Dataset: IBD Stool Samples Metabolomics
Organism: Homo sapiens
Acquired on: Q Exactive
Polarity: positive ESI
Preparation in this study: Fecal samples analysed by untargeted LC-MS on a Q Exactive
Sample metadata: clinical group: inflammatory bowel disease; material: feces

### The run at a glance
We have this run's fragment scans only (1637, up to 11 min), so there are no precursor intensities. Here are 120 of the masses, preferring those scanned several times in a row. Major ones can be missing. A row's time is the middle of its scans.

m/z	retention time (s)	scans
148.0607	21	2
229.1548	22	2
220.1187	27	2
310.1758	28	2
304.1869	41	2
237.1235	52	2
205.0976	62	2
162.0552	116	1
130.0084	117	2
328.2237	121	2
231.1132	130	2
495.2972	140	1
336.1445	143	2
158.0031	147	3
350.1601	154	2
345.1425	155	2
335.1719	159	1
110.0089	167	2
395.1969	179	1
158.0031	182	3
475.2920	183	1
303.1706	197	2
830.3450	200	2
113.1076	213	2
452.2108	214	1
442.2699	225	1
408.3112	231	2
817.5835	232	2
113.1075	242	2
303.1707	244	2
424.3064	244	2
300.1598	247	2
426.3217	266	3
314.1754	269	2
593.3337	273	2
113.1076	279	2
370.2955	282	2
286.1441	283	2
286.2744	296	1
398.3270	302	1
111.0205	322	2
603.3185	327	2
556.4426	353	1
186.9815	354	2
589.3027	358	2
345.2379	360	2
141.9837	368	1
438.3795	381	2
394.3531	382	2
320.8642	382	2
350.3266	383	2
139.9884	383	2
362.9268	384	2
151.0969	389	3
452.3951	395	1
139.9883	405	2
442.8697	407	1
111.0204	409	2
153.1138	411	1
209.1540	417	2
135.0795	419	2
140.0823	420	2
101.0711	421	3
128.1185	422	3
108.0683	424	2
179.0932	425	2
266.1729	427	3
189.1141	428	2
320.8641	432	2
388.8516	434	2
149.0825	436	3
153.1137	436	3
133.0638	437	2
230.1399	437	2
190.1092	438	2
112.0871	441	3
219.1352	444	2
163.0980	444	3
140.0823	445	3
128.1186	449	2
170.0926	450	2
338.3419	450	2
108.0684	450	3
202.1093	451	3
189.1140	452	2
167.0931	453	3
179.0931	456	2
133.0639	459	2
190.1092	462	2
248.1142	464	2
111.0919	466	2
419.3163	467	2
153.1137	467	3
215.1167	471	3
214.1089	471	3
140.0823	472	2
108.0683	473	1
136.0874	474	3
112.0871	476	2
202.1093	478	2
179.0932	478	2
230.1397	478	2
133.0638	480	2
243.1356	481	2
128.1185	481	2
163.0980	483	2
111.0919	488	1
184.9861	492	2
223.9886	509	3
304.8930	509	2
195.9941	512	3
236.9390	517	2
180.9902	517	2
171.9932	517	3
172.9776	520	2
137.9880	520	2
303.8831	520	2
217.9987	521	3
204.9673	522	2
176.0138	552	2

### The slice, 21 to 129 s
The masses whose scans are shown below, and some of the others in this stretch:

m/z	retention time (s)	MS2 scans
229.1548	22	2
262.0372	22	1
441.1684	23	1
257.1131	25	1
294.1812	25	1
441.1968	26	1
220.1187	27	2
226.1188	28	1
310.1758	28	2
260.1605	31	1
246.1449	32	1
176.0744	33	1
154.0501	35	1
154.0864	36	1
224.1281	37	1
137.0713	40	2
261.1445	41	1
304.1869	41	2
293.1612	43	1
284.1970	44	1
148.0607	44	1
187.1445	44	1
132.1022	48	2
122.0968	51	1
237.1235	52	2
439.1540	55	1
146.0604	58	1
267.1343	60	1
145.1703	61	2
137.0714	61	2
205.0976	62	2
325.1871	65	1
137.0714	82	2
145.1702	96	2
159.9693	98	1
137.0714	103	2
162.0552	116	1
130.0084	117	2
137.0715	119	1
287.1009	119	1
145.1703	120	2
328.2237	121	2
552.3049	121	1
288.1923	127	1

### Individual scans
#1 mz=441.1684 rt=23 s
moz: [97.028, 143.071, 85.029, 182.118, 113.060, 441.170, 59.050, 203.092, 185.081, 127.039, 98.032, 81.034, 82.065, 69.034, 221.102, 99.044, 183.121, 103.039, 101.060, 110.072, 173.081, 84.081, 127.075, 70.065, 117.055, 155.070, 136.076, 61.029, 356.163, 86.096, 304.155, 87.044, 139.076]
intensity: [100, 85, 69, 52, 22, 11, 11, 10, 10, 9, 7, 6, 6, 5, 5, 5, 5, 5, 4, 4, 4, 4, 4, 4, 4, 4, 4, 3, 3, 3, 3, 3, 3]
Small ions: 143.071 C7H11O3+, 113.060 C6H9O2+, 97.028 C5H5O2+, 85.029 C4H5O2+, 59.050 C3H7O+. Formula: undetermined. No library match.

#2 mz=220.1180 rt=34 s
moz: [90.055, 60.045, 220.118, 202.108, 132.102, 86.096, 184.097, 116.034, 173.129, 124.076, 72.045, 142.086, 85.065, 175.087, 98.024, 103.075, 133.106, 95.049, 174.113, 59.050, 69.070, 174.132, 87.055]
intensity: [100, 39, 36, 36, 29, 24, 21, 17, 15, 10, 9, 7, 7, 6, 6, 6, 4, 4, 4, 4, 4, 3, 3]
Formula C9H17NO5, ion [M+H]+. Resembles pantothenic acid (CC(C)(CO)C(O)C(=O)NCCC(=O)O) but not peak for peak; possibly an isomer. Belongs to Organooxygen compounds.

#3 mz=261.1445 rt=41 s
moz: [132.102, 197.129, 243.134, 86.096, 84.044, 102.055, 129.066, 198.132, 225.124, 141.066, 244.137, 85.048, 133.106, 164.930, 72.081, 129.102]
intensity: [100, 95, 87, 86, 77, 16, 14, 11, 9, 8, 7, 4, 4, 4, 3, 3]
Ion C11H21N2O5+, likely [M+H]+ of C11H20N2O5; structure open. Likely class: Carboxylic acids and derivatives.
Ranked candidates for C11H20N2O5 [M+H]+:
- glutamylisoleucine, CCC(C)C(NC(=O)C(N)CCC(=O)O)C(=O)O 43%
- Glu-Leu, CC(C)CC(NC(=O)C(N)CCC(=O)O)C(=O)O 3%
- gamma-Glu-Ile, CCC(C)C(NC(=O)CCC(N)C(=O)O)C(=O)O 3%
- other 51%

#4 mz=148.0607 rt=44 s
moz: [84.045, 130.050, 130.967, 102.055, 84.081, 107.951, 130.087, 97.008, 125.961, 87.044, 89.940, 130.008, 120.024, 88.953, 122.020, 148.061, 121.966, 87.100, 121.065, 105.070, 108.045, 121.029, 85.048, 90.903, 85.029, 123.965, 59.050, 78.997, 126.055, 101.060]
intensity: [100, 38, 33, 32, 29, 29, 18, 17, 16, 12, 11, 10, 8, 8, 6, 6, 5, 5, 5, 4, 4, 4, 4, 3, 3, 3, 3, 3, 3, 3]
glutamic acid, NC(CCC(=O)O)C(=O)O; C5H9NO4, [M+H]+. No standard was run. Likely class: Carboxylic acids and derivatives.
Ranked candidates for C5H9NO4 [M+H]+:
- glutamic acid, NC(CCC(=O)O)C(=O)O 95%
- other 5%

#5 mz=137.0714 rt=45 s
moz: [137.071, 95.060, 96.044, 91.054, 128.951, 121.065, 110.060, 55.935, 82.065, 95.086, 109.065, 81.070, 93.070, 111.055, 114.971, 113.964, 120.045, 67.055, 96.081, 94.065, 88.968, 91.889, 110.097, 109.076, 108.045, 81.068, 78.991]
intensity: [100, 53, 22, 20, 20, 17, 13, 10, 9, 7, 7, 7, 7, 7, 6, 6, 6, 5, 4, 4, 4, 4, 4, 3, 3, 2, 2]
Ion formula C7H9N2O+; adduct and structure open.

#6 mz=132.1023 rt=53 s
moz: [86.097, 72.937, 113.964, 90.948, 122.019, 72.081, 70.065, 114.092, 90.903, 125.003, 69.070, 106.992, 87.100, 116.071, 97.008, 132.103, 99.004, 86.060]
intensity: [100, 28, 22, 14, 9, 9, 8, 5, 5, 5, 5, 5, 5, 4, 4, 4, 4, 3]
Ion C6H14NO2+, likely [M+H]+ of C6H13NO2; structure open. Likely class: Carboxylic acids and derivatives.
Ranked candidates for C6H13NO2 [M+H]+:
- Leucine, CC(C)CC(N)C(=O)O 29%
- Isoleucine, CCC(C)C(N)C(=O)O 12%
- Norleucine, CCCCC(N)C(=O)O 5%
- other 54%

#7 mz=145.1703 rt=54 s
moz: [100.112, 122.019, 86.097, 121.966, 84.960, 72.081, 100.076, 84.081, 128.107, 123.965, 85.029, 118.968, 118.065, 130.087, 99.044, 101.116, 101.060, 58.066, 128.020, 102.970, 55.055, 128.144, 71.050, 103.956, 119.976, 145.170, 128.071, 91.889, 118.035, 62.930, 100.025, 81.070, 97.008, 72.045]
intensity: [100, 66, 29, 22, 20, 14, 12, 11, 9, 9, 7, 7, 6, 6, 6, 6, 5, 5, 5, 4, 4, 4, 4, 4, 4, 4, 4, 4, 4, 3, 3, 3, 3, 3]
Ion C8H21N2+, likely [M+H]+ of C8H20N2; structure open. Likely class: Organonitrogen compounds.

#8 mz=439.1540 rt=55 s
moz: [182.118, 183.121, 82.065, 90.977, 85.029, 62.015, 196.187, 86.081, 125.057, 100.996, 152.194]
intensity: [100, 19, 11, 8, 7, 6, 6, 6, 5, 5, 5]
Small ions: 85.029 C4H5O2+, 82.065 C5H8N+. Formula: undetermined. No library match.

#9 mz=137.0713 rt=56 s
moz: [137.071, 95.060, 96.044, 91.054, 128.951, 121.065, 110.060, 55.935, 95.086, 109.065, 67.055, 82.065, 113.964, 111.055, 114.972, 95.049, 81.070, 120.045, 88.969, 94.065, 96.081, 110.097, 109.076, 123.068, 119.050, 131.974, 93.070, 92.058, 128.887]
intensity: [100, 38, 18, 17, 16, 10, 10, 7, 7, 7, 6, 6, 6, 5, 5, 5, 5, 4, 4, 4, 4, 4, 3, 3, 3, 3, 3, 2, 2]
Ion formula C7H9N2O+; adduct and structure open.

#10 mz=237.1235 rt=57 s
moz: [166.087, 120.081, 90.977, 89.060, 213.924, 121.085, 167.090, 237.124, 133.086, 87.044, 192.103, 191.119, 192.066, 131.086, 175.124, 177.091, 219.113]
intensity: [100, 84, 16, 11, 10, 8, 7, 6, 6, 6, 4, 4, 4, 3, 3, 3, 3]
Ion formula C12H17N2O3+; adduct and structure open. Likely class: Carboxylic acids and derivatives.
Ranked candidates for C12H16N2O3 [M+H]+:
- Ala-phe, CC(N)C(=O)NC(Cc1ccccc1)C(=O)O 29%
- 2-(ethylcarbamoylamino)-3-phenylpropanoic acid, CCNC(=O)NC(Cc1ccccc1)C(=O)O 8%
- beta-Ala-Phe, NCCC(=O)NC(Cc1ccccc1)C(=O)O 3%
- other 60%

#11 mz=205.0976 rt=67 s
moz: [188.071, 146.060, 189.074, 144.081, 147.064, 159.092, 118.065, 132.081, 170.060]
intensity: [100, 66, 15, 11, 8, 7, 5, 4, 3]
[M+H]+ of Tryptophan (C11H12N2O2); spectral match. NC(Cc1c[nH]c2ccccc12)C(=O)O Could also be O=C(O)CNCc1c[nH]c2ccccc12. Class: Organoheterocyclic compounds / Indoles and derivatives.

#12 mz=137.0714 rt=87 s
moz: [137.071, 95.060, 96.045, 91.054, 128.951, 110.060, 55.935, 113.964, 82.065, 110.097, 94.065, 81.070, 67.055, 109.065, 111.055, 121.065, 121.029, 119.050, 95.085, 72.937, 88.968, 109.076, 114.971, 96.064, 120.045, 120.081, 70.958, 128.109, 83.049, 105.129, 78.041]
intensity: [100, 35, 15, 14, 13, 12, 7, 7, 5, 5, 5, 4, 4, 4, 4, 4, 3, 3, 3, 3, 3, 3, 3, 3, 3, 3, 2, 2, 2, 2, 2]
Ion formula C7H9N2O+; adduct and structure open.

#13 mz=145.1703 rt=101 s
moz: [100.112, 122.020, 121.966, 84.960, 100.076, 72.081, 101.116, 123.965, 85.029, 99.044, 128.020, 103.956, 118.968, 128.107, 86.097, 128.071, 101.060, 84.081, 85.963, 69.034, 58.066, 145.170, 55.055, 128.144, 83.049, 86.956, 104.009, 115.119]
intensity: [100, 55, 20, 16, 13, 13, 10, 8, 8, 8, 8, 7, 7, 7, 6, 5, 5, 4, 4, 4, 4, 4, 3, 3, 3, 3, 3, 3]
Ion C8H21N2+, likely [M+H]+ of C8H20N2; structure open. Likely class: Organonitrogen compounds.

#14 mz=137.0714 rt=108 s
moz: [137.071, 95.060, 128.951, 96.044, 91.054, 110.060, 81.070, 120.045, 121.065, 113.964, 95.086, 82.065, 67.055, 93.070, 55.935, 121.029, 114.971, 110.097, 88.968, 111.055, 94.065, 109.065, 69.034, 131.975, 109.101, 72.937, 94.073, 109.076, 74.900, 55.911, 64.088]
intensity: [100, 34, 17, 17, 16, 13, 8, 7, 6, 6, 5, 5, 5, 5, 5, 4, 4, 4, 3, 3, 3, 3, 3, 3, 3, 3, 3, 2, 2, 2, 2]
Ion formula C7H9N2O+; adduct and structure open.

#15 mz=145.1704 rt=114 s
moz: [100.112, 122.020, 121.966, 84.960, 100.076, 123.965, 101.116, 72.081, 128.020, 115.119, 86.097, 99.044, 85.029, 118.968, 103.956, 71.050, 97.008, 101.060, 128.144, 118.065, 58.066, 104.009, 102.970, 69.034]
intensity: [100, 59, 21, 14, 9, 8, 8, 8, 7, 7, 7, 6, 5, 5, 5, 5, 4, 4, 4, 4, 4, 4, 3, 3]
Ion C8H21N2+, likely [M+H]+ of C8H20N2; structure open. Likely class: Organonitrogen compounds.

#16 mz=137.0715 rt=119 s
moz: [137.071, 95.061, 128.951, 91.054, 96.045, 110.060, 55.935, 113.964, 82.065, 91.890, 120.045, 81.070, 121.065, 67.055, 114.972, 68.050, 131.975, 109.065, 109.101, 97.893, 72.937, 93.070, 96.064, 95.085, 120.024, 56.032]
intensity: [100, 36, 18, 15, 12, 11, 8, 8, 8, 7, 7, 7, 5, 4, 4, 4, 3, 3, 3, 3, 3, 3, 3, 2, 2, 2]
Ion formula C7H9N2O+; adduct and structure open.

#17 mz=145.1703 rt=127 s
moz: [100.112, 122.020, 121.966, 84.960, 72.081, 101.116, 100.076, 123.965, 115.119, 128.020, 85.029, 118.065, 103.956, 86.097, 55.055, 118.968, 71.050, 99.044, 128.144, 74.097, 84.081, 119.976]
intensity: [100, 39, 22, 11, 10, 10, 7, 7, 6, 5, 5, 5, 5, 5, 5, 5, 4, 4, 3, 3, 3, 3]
Ion C8H21N2+, likely [M+H]+ of C8H20N2; structure open. Likely class: Organonitrogen compounds.

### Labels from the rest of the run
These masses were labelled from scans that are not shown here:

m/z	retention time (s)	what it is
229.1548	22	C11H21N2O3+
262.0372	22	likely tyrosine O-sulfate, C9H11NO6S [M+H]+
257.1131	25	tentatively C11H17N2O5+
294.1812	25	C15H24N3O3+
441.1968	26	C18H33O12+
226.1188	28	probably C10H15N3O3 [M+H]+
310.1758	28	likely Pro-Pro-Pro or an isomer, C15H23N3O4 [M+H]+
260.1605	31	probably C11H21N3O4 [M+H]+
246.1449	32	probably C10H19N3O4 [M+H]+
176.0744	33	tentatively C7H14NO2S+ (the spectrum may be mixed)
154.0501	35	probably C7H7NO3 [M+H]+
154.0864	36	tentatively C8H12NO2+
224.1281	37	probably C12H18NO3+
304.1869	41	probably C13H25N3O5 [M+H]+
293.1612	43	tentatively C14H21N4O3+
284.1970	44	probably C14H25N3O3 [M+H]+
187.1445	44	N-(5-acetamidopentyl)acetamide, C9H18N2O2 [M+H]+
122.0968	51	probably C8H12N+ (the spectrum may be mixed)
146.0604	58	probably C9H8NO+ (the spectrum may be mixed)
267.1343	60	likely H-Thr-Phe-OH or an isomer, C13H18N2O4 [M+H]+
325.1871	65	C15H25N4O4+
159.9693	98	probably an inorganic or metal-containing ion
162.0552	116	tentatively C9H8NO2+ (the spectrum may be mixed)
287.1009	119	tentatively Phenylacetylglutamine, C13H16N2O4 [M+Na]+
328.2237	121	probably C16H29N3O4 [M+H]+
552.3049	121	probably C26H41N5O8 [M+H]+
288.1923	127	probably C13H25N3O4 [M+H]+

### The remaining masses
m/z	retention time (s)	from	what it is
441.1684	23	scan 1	no label
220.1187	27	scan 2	tentatively pantothenic acid or an isomer, C9H17NO5 [M+H]+
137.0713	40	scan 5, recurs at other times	C7H9N2O+ (perhaps background, or a peak's tail)
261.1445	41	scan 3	probably C11H20N2O5 [M+H]+
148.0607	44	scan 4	glutamic acid, C5H9NO4 [M+H]+
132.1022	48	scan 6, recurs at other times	probably C6H13NO2 [M+H]+ (perhaps background, or a peak's tail)
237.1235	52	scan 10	C12H17N2O3+
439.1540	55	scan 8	no label
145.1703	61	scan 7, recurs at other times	probably C8H20N2 [M+H]+ (perhaps background, or a peak's tail)
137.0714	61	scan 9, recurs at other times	C7H9N2O+ (perhaps background, or a peak's tail)
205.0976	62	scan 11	putatively Tryptophan or an isomer, C11H12N2O2 [M+H]+
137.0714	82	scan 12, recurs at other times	C7H9N2O+ (perhaps background, or a peak's tail)
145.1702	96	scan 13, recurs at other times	probably C8H20N2 [M+H]+ (perhaps background, or a peak's tail)
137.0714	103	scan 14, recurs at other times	C7H9N2O+ (perhaps background, or a peak's tail)
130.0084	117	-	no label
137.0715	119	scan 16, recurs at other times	C7H9N2O+ (perhaps background, or a peak's tail)
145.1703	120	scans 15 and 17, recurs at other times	probably C8H20N2 [M+H]+ (perhaps background, or a peak's tail)